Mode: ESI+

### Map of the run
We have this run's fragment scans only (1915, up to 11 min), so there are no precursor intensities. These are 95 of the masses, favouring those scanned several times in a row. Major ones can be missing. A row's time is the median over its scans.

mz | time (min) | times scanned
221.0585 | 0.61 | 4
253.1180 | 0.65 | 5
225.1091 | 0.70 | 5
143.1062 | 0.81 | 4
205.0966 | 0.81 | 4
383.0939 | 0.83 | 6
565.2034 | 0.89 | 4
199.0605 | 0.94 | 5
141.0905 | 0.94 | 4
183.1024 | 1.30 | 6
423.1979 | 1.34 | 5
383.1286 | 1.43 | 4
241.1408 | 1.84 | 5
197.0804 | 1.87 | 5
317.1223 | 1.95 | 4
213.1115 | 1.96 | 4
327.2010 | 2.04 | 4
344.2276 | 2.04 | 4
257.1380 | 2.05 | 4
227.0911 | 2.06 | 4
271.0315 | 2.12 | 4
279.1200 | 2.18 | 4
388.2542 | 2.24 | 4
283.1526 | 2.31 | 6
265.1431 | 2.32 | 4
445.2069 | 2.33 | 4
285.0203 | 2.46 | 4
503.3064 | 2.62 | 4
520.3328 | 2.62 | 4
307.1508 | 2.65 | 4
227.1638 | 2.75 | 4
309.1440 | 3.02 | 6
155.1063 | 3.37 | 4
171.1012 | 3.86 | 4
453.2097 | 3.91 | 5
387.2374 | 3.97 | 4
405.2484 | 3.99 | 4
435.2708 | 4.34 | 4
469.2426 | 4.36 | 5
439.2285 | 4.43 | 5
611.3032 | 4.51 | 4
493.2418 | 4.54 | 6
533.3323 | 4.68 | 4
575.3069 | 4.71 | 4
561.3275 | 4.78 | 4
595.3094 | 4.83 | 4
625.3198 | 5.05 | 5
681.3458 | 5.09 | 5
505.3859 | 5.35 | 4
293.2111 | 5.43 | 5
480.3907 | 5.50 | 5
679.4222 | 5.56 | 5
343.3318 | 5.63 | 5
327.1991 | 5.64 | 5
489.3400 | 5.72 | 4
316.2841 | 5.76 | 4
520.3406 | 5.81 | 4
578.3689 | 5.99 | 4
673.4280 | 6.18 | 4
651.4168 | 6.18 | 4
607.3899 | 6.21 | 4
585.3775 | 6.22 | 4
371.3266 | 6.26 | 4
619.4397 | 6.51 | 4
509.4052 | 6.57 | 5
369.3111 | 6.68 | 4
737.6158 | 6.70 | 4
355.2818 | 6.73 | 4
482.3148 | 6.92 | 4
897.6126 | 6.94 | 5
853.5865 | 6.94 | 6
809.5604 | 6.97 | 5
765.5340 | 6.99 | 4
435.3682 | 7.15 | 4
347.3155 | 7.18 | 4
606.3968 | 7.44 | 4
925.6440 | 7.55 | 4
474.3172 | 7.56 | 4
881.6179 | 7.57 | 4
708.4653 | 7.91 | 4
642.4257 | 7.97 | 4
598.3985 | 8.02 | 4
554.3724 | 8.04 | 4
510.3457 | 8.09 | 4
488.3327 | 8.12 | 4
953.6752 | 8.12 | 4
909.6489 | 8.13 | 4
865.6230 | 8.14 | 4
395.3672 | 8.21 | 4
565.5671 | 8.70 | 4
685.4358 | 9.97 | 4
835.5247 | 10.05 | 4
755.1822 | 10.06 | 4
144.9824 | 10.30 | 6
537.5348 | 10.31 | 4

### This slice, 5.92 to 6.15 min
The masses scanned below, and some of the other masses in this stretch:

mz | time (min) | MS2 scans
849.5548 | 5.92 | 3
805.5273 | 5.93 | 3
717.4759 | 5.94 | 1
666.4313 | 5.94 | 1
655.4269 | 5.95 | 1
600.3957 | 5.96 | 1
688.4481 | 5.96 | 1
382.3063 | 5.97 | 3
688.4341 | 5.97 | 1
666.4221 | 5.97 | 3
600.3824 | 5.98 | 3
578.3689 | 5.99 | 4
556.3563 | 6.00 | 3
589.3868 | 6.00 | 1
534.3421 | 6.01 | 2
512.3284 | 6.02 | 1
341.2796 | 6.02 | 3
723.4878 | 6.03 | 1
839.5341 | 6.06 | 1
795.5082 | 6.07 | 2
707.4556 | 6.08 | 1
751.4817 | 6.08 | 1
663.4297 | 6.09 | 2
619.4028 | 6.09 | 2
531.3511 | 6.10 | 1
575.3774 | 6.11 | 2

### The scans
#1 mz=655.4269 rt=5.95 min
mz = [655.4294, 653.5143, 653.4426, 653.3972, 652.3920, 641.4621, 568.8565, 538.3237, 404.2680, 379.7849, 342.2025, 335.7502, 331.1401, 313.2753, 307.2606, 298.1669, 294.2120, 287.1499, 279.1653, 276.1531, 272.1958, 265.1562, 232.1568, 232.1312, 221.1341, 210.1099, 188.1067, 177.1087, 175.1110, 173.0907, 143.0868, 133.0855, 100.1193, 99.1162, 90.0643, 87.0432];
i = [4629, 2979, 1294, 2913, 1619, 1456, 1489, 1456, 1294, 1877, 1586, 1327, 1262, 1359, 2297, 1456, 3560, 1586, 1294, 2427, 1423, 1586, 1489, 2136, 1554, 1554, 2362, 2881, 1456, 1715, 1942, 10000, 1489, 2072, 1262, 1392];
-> Small ions: 133.0855 C6H13O3+, 99.1162 C7H15+, 87.0432 C4H7O2+. Often a marker: 133.0855 (polyethylene glycol unit); isomers are possible.

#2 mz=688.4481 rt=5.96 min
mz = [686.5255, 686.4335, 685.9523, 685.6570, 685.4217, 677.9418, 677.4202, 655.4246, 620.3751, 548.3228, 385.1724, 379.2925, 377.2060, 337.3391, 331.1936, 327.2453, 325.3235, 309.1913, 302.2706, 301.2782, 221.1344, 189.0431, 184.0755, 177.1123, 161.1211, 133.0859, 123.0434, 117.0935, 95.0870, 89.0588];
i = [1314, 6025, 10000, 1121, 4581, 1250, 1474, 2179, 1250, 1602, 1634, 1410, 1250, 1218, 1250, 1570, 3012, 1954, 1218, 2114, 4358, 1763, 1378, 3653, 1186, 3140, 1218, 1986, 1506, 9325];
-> Best ion formula, uncertain: C32H66NO14+.

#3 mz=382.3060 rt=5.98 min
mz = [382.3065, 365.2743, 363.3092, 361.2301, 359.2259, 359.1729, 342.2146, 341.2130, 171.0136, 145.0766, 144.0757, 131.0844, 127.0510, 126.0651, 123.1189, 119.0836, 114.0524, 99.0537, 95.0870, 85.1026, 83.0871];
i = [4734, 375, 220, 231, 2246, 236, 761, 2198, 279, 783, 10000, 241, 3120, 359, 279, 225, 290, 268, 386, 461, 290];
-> Best ion formula, uncertain: C21H40N3O3+. This scan alone may not settle the call.
Peak assignments: m/z 144.0757 C5H10N3O2+ | m/z 382.3065 C21H40N3O3+ precursor

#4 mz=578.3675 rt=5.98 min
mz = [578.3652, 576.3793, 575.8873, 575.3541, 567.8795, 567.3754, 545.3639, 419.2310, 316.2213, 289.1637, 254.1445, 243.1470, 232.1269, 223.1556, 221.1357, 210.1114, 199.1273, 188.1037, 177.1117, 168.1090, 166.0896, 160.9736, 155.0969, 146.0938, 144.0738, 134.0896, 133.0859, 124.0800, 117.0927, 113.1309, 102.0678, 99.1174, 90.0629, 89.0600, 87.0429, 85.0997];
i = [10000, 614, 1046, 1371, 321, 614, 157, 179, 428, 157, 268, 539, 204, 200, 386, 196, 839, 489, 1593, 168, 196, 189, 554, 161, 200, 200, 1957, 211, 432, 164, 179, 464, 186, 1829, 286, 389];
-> Small ions: 133.0859 C6H13O3+, 89.0600 C4H9O2+. Often a marker: 133.0859 (polyethylene glycol unit), 89.0600 (polyethylene glycol unit); isomers are possible.

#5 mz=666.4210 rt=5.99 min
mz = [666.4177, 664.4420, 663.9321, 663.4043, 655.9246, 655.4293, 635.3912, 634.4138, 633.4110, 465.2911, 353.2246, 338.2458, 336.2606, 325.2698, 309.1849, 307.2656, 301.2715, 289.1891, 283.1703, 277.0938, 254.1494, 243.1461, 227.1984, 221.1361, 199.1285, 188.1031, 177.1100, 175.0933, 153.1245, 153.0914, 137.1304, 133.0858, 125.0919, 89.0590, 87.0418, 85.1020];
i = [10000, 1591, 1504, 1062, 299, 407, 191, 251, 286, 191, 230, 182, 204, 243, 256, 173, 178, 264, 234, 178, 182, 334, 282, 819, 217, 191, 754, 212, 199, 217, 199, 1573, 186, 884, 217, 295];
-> Small ions: 133.0858 C6H13O3+, 89.0590 C4H9O2+. Often a marker: 133.0858 (polyethylene glycol unit), 89.0590 (polyethylene glycol unit); isomers are possible.

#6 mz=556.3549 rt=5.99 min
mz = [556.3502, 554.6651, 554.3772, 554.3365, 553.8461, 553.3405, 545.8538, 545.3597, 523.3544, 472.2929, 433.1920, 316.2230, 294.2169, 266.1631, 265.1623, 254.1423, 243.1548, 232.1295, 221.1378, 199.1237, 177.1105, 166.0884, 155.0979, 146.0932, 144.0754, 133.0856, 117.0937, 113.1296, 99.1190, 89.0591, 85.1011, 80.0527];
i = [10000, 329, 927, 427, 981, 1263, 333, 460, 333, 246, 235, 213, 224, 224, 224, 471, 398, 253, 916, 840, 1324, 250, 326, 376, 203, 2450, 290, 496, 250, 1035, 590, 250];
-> Small ions: 133.0856 C6H13O3+, 89.0591 C4H9O2+, 85.1011 C6H13+. Often a marker: 133.0856 (polyethylene glycol unit), 89.0591 (polyethylene glycol unit); isomers are possible.

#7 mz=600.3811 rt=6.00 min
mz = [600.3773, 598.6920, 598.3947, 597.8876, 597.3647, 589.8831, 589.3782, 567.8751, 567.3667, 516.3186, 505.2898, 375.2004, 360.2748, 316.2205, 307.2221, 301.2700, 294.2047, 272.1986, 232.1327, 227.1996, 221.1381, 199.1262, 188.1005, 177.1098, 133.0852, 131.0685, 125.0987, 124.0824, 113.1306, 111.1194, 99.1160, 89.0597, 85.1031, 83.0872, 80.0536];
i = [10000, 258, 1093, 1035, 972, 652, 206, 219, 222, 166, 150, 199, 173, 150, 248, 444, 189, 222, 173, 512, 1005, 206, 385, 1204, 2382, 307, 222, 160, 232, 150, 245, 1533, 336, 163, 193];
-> Small ions: 99.1160 C7H15+, 89.0597 C4H9O2+. Often a marker: 89.0597 (polyethylene glycol unit); isomers are possible.

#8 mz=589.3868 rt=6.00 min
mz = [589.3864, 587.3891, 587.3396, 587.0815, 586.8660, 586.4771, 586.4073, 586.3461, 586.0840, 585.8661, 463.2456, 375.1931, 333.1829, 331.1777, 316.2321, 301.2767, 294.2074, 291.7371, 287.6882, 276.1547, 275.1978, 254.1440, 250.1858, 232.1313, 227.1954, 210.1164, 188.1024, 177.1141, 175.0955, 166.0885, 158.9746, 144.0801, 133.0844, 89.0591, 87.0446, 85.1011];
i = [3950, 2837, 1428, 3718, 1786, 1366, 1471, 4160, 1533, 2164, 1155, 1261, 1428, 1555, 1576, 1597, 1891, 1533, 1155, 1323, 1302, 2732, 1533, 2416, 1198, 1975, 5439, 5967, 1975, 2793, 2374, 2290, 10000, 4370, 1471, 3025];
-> Small ions: 144.0801 C10H10N+, 89.0591 C4H9O2+, 85.1011 C6H13+. Often a marker: 89.0591 (polyethylene glycol unit); isomers are possible.

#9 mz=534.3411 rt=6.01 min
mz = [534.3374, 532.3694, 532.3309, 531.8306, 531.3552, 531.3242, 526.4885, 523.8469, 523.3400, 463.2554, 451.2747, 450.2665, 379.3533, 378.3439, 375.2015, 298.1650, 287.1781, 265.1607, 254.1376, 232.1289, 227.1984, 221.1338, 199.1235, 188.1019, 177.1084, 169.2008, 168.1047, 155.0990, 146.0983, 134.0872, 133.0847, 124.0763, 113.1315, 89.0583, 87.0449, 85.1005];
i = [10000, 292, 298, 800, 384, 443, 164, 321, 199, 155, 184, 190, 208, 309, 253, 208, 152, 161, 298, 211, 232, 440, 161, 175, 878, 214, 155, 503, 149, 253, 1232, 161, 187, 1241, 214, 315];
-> Small ions: 113.1315 C8H17+, 85.1005 C6H13+.

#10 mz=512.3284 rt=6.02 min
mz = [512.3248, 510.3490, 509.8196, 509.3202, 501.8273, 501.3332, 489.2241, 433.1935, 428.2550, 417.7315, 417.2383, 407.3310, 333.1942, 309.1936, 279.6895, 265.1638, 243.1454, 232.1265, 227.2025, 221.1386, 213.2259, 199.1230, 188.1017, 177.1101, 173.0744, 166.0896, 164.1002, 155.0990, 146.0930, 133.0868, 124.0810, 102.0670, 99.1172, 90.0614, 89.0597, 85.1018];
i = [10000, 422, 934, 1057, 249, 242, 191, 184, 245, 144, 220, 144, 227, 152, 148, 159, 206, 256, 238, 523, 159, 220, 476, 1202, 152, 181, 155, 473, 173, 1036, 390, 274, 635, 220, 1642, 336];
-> Small ions: 99.1172 C7H15+, 89.0597 C4H9O2+. Often a marker: 89.0597 (polyethylene glycol unit); isomers are possible.

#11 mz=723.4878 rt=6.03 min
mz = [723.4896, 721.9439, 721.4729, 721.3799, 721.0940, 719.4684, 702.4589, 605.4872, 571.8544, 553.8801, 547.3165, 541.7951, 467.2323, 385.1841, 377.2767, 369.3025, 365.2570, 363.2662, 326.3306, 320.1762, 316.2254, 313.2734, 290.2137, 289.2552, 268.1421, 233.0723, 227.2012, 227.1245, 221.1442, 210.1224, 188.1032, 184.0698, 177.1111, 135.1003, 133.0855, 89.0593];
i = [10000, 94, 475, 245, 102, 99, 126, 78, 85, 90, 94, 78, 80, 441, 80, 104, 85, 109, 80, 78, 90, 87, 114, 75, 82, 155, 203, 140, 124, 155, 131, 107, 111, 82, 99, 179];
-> Small ions: 133.0855 C6H13O3+, 89.0593 C4H9O2+. Often a marker: 133.0855 (polyethylene glycol unit), 89.0593 (polyethylene glycol unit); isomers are possible.

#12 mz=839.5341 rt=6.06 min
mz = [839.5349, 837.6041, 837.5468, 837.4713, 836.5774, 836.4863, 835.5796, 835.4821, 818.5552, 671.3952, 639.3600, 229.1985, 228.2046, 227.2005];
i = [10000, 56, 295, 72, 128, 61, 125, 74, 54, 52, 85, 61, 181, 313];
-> Best ion formula, uncertain: C40H80NaO16+. This ion alone may not settle the call.

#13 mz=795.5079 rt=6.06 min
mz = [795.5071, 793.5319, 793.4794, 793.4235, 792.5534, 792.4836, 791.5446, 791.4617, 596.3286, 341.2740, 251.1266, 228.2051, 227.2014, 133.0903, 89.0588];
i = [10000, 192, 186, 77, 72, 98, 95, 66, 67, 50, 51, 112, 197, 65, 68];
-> Composition C38H76NaO15+; not identified further. This ion alone may not settle the call.

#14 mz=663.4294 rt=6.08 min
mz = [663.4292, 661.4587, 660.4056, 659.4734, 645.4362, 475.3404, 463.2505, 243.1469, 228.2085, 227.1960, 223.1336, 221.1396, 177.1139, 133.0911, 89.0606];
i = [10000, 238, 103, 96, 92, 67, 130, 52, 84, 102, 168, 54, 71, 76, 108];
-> Best ion formula, uncertain: C32H64NaO12+. This ion alone may not settle the call.

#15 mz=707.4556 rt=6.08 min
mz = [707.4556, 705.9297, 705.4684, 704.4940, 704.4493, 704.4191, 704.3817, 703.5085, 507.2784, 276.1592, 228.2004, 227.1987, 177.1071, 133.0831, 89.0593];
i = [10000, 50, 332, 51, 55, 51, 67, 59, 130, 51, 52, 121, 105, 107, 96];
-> Best ion formula, uncertain: C34H68NaO13+.

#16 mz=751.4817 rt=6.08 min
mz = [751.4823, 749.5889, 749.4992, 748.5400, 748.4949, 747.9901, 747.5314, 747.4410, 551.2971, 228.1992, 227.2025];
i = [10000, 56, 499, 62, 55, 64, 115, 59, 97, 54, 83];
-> Best ion formula, uncertain: C36H72NaO14+. This scan alone may not settle the call.

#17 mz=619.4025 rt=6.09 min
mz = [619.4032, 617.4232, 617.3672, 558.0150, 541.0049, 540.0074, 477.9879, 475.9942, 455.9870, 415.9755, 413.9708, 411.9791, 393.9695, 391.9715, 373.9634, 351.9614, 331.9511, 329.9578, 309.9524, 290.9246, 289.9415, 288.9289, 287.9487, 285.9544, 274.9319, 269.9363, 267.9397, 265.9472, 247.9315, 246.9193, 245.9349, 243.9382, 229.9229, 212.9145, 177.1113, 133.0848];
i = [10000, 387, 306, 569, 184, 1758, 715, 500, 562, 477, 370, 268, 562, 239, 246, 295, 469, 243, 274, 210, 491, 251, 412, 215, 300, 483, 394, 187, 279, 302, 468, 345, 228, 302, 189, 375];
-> Best ion formula, uncertain: C30H60NaO11+. This scan alone may not settle the call.

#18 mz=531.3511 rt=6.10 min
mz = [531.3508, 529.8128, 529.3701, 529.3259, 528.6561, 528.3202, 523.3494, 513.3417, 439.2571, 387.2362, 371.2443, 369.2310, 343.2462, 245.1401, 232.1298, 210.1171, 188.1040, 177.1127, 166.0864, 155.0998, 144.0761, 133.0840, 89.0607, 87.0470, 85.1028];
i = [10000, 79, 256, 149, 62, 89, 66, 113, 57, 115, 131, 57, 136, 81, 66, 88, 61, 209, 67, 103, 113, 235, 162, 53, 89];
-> Best ion formula, uncertain: C26H52NaO9+. This ion alone may not settle the call.

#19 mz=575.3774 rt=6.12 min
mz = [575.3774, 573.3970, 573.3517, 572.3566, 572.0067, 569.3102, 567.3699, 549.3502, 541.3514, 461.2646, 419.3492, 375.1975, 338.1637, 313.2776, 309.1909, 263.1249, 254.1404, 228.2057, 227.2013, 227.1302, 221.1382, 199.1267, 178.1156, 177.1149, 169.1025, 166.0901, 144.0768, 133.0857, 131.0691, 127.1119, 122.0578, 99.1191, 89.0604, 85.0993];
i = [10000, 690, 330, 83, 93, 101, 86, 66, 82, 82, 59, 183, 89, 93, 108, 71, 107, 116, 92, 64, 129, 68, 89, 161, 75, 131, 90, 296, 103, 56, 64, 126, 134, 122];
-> Best ion formula, uncertain: C28H56NaO10+. This scan alone may not settle the call.

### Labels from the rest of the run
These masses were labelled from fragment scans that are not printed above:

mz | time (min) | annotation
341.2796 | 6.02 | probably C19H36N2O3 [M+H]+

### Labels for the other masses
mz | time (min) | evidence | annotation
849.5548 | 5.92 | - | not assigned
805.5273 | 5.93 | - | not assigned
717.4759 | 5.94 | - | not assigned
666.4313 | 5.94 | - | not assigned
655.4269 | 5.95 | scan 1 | not assigned
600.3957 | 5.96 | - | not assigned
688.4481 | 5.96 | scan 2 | tentatively C32H66NO14+
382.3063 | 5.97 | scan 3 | tentatively C21H40N3O3+
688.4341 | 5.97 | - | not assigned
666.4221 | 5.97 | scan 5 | not assigned
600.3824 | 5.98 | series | probably a PEG-type polymer or detergent, one of a series with steps of C2H4O
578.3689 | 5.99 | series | probably a PEG-type polymer or detergent, one of a series with steps of C2H4O
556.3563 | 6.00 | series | probably a PEG-type polymer or detergent, one of a series with steps of C2H4O
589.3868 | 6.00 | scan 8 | not assigned
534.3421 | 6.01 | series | probably a PEG-type polymer or detergent, one of a series with steps of C2H4O
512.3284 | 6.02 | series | probably a PEG-type polymer or detergent, one of a series with steps of C2H4O
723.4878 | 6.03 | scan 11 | not assigned
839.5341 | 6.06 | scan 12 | tentatively C40H80NaO16+, in a PEG-type series, so probably a contaminant
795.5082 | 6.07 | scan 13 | probably C38H76NaO15+, in a PEG-type series, so probably a contaminant
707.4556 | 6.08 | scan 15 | tentatively C34H68NaO13+, in a PEG-type series, so probably a contaminant
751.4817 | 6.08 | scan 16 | tentatively C36H72NaO14+, in a PEG-type series, so probably a contaminant
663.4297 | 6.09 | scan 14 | tentatively C32H64NaO12+, in a PEG-type series, so probably a contaminant
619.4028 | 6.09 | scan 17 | tentatively C30H60NaO11+, in a PEG-type series, so probably a contaminant
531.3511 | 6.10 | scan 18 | tentatively C26H52NaO9+, in a PEG-type series, so probably a contaminant
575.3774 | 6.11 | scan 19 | tentatively C28H56NaO10+, in a PEG-type series, so probably a contaminant